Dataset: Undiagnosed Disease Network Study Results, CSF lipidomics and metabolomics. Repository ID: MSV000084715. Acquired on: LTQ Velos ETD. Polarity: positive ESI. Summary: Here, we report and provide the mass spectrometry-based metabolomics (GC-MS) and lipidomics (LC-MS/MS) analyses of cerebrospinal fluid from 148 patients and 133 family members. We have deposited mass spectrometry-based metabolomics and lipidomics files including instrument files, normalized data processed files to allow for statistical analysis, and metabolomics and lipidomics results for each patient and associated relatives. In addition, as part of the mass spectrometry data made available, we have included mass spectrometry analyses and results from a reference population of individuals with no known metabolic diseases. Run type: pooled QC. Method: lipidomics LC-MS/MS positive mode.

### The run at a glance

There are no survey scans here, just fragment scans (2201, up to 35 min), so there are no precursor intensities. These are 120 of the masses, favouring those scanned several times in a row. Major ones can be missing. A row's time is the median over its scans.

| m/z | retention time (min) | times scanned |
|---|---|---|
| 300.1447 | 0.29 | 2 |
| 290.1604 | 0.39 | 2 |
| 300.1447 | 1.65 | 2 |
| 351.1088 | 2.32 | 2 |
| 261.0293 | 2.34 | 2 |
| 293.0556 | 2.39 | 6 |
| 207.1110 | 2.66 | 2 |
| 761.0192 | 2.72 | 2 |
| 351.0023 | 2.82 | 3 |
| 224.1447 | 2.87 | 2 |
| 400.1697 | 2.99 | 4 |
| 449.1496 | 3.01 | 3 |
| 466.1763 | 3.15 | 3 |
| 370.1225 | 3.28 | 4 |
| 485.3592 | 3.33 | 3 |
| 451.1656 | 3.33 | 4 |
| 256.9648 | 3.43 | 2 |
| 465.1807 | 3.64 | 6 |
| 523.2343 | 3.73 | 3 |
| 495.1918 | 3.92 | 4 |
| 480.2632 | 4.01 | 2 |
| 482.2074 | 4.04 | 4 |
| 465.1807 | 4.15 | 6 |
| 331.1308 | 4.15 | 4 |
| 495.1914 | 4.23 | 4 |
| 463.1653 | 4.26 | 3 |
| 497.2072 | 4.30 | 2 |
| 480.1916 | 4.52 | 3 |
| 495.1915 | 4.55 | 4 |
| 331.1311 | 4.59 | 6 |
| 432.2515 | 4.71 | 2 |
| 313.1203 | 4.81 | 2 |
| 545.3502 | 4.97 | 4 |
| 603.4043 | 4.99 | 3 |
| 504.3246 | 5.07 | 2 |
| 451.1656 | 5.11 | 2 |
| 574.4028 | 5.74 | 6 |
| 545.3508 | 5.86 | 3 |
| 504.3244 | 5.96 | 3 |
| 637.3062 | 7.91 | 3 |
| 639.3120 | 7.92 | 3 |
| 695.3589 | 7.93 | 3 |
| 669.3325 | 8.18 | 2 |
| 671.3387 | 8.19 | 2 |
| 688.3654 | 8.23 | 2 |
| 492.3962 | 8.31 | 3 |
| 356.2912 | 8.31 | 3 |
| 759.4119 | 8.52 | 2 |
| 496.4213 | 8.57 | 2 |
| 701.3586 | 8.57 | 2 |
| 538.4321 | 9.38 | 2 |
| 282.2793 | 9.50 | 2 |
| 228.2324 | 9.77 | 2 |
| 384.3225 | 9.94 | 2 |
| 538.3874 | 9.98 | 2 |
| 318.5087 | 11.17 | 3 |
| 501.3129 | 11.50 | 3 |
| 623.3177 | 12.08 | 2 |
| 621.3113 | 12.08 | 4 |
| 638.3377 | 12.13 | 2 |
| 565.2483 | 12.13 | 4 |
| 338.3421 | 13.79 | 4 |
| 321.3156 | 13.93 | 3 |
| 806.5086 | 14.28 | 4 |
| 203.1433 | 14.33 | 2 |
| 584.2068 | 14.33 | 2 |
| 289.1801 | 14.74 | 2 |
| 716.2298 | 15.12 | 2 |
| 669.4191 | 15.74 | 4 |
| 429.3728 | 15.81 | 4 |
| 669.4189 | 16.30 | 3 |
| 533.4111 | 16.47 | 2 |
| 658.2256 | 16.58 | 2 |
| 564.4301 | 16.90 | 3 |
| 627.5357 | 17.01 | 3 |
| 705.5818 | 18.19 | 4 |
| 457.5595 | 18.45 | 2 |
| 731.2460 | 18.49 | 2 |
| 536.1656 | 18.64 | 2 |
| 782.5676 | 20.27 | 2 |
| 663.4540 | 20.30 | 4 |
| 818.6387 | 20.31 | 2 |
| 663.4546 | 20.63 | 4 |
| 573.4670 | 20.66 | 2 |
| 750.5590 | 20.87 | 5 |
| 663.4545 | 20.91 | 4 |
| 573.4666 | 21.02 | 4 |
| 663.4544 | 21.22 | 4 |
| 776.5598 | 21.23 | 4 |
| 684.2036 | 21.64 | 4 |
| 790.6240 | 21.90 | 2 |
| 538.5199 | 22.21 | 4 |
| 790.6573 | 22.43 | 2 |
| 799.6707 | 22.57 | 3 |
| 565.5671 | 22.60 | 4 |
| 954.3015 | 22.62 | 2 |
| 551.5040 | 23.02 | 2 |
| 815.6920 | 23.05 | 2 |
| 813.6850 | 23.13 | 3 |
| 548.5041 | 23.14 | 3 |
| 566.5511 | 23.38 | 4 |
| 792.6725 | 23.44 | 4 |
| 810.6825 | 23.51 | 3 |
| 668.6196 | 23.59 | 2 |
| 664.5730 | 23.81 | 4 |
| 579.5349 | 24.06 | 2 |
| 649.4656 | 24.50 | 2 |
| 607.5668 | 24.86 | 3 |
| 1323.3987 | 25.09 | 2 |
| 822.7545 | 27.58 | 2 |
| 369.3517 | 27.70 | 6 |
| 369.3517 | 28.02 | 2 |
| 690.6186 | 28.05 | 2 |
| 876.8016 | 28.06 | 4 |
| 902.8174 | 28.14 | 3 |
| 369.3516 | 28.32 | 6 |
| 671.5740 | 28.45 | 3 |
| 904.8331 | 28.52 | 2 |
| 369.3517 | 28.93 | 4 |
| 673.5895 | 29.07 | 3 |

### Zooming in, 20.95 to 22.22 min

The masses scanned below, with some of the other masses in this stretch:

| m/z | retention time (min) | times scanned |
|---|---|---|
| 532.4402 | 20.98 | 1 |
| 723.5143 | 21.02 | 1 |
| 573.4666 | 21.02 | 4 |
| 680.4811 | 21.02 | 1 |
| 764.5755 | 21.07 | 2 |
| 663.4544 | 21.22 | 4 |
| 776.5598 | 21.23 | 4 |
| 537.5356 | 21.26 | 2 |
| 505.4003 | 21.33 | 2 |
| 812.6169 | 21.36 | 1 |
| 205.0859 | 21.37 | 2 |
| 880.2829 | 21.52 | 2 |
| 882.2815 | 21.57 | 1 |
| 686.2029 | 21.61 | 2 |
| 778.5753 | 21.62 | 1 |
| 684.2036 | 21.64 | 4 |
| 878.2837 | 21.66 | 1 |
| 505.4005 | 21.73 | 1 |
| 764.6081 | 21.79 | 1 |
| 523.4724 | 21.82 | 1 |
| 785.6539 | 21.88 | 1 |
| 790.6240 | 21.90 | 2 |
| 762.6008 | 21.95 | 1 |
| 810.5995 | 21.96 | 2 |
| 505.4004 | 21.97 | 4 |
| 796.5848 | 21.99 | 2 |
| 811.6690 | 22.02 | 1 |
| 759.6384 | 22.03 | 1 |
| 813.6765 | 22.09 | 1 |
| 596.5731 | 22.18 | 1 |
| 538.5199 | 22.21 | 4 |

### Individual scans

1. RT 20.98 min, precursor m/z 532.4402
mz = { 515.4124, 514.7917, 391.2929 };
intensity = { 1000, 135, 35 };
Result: Ion formula probably C30H62NO4S+. (p = 0.60).
Peak assignments:
  515.4124 C30H59O4S+

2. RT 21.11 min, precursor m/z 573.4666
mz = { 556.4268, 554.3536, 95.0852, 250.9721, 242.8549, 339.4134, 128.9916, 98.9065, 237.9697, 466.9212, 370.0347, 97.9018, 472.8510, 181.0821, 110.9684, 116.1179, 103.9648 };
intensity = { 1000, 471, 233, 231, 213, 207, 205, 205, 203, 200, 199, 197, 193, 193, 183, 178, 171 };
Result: Low-mass fragments fit 116.1179 C5H14N3+, 95.0852 C7H11+. No formula scored well. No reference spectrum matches.

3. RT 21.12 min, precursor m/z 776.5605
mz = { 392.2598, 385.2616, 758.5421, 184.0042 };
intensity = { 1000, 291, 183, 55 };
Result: The ion is C45H79NO7P+. (p = 0.98). Likely class: Glycerophospholipids. This scan alone may not settle the call.
Peak assignments:
  392.2598 C26H34NO2+
  385.2616 C24H35NO3+•

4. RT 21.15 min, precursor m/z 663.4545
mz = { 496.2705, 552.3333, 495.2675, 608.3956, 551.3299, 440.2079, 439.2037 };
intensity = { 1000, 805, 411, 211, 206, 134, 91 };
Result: [M+H]+ of C42H63O4P; best candidate, uncertain: Tris(2,4-di-tert-butylphenyl)phosphate, CC(C)(C)c1ccc(OP(=O)(Oc2ccc(C(C)(C)C)cc2C(C)(C)C)Oc2ccc(C(C)(C)C)cc2C(C)(C)C)c(C(C)(C)C)c1.

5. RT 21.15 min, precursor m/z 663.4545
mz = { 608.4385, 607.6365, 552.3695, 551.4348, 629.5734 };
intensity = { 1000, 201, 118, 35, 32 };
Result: Likely Tris(2,4-di-tert-butylphenyl)phosphate, CC(C)(C)c1ccc(OP(=O)(Oc2ccc(C(C)(C)C)cc2C(C)(C)C)Oc2ccc(C(C)(C)C)cc2C(C)(C)C)c(C(C)(C)C)c1 (C42H63O4P, [M+H]+). (p = 0.77). Likely class: Organic phosphoric acids and derivatives. This scan alone may not settle the call.
Chance of each structure for C42H63O4P [M+H]+:
  Tris(2,4-di-tert-butylphenyl)phosphate, CC(C)(C)c1ccc(OP(=O)(Oc2ccc(C(C)(C)C)cc2C(C)(C)C)Oc2ccc(C(C)(C)C)cc2C(C)(C)C)c(C(C)(C)C)c1: 0.77
  something else: 0.23
Peak assignments:
  608.4385 C39H61O3P+•

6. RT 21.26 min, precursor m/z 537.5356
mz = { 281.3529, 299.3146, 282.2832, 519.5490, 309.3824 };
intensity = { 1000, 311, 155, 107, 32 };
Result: Ion formula probably C34H69N2O2+. Some main peaks are unassigned, so the spectrum may be mixed.

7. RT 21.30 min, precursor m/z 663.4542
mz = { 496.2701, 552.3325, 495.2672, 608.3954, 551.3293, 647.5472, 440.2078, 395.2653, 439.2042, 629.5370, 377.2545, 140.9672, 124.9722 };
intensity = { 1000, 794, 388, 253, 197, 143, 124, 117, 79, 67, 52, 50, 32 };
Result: [M+H]+ of C42H63O4P; best candidate, uncertain: Tris(2,4-di-tert-butylphenyl)phosphate, CC(C)(C)c1ccc(OP(=O)(Oc2ccc(C(C)(C)C)cc2C(C)(C)C)Oc2ccc(C(C)(C)C)cc2C(C)(C)C)c(C(C)(C)C)c1.

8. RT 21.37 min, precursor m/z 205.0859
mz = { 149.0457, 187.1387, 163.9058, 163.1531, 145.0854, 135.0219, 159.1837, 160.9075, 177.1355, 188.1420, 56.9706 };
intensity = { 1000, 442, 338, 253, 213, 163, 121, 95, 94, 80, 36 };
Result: Likely siloxane background ion. This scan alone may not settle the call. (p = 0.93)

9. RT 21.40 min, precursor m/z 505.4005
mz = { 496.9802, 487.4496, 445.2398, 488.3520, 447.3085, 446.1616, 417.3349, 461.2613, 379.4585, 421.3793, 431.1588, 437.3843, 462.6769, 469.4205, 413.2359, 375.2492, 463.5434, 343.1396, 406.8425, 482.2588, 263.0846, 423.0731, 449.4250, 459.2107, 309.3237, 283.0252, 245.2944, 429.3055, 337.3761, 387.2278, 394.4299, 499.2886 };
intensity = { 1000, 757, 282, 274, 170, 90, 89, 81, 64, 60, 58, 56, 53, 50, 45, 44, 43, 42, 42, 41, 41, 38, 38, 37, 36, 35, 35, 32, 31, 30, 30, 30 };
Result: Ion formula probably C30H53N2O4+. This scan alone may not settle the call.

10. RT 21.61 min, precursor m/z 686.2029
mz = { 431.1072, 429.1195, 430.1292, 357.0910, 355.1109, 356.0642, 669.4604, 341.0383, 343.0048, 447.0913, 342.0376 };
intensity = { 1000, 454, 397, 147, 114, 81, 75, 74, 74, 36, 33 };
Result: Likely siloxane background ion. This scan alone may not settle the call. (p = 0.93)

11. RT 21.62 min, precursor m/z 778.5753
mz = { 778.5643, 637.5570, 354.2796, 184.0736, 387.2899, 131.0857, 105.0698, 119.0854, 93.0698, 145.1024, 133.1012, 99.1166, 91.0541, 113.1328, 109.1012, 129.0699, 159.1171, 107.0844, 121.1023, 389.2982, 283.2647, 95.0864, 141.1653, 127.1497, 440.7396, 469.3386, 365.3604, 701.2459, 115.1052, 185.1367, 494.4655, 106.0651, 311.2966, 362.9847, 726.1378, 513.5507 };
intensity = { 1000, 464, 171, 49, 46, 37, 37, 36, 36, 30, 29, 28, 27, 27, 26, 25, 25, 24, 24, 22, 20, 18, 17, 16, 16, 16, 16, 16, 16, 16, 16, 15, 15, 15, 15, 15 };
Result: The ion is C45H81NO7P+. (p = 1.00). Likely class: Glycerophospholipids.
Peak assignments:
  637.5570 C43H73O3+
  387.2899 C25H39O3+
  354.2796 C24H36NO+
  283.2647 C18H35O2+
  184.0736 C5H15NO4P+
  159.1171 C12H15+
  145.1024 C11H13+
  133.1012 C10H13+
  131.0857 C10H11+
  129.0699 C10H9+
  121.1023 C9H13+
  119.0854 C9H11+
  113.1328 C8H17+
  109.1012 C8H13+
  105.0698 C8H9+
  99.1166 C7H15+
  93.0698 C7H9+
  91.0541 C7H7+

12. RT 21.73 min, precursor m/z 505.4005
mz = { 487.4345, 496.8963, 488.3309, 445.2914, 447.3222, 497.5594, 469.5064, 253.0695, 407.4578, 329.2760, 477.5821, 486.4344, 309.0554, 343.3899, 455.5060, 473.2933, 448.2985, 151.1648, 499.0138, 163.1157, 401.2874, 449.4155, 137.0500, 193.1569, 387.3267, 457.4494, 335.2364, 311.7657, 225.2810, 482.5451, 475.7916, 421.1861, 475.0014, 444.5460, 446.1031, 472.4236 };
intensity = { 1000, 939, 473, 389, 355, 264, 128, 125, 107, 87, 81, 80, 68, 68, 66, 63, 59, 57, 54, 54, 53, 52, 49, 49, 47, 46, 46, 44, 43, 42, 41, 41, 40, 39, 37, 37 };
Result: Ion formula probably C30H53N2O4+. This scan alone may not settle the call.

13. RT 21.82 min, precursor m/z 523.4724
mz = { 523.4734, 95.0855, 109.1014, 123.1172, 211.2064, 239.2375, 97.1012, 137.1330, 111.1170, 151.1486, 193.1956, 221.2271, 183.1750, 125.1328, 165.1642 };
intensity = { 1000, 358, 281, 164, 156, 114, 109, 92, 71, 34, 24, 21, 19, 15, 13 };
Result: The ion is C33H63O4+. (p = 0.96). Likely class: Glycerolipids.
Peak assignments:
  523.4734 C33H63O4+ (precursor)
  239.2375 C16H31O+
  221.2271 C16H29+
  211.2064 C14H27O+
  193.1956 C14H25+
  183.1750 C12H23O+
  151.1486 C11H19+
  137.1330 C10H17+
  125.1328 C9H17+
  123.1172 C9H15+
  111.1170 C8H15+
  109.1014 C8H13+
  97.1012 C7H13+
  95.0855 C7H11+

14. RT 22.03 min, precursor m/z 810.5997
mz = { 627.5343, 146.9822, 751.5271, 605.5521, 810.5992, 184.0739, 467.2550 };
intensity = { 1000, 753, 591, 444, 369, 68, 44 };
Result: Ion formula probably C44H86NNaO8P+. This scan alone may not settle the call. (p = 0.84).
Peak assignments:
  810.5992 C44H86NNaO8P+ (precursor)
  751.5271 C41H77NaO8P+
  605.5521 C39H73O4+
  467.2550 C23H41NaO6P+
  146.9822 C2H5NaO4P+

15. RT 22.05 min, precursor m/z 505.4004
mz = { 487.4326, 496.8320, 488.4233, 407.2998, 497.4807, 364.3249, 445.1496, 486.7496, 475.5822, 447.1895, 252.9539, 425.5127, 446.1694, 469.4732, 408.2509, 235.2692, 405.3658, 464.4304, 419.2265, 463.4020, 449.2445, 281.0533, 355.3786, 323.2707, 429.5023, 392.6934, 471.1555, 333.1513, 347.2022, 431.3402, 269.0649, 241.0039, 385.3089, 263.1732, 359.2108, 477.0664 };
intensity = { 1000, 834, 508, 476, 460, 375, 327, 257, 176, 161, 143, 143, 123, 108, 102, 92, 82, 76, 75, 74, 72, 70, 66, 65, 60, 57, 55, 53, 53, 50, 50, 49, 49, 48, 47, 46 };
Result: Ion formula probably C30H53N2O4+. This scan alone may not settle the call.

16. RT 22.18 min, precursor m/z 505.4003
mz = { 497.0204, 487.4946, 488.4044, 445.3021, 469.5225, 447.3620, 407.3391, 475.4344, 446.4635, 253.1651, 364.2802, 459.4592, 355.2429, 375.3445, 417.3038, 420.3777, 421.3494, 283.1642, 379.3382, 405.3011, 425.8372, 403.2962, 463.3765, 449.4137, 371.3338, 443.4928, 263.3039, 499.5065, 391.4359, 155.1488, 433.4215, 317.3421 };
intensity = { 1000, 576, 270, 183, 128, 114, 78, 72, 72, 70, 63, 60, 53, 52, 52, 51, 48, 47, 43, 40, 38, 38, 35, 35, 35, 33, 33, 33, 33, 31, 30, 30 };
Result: Ion formula probably C30H53N2O4+. This scan alone may not settle the call.

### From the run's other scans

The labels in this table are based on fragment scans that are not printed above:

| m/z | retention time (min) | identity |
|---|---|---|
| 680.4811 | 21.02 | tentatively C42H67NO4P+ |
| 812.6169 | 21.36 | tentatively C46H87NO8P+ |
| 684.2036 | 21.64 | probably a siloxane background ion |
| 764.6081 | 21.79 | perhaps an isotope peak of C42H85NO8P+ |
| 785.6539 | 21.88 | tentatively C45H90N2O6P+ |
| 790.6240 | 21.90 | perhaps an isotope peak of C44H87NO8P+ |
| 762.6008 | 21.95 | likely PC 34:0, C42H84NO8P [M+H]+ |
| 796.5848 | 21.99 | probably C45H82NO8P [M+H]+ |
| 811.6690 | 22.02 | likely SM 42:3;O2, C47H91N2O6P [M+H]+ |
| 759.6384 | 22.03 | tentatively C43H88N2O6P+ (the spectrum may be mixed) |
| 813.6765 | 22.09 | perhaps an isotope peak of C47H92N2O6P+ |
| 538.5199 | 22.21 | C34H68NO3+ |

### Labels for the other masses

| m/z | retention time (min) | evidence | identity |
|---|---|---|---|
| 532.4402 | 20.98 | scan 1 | tentatively C30H62NO4S+ |
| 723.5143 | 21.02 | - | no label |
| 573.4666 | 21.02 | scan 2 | no label |
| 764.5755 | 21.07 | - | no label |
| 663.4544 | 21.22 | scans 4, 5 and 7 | likely Tris(2,4-di-tert-butylphenyl)phosphate, C42H63O4P [M+H]+, usually a lab contaminant |
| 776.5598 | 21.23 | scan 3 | probably C45H79NO7P+ |
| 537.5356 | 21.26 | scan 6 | tentatively C34H69N2O2+ (the spectrum may be mixed) |
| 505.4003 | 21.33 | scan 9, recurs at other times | tentatively C30H53N2O4+ (perhaps background, or a peak's tail) |
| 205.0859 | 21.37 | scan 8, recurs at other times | probably a siloxane background ion (perhaps background, or a peak's tail) |
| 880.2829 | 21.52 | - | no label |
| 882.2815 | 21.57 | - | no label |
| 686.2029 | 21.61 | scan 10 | probably a siloxane background ion |
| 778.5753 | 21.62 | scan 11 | C45H81NO7P+ |
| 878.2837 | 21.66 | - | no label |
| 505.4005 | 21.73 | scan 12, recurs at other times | tentatively C30H53N2O4+ (perhaps background, or a peak's tail) |
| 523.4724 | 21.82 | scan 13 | C33H63O4+ |
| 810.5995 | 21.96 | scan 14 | tentatively C44H86NNaO8P+ |
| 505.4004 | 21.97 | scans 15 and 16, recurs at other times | tentatively C30H53N2O4+ (perhaps background, or a peak's tail) |
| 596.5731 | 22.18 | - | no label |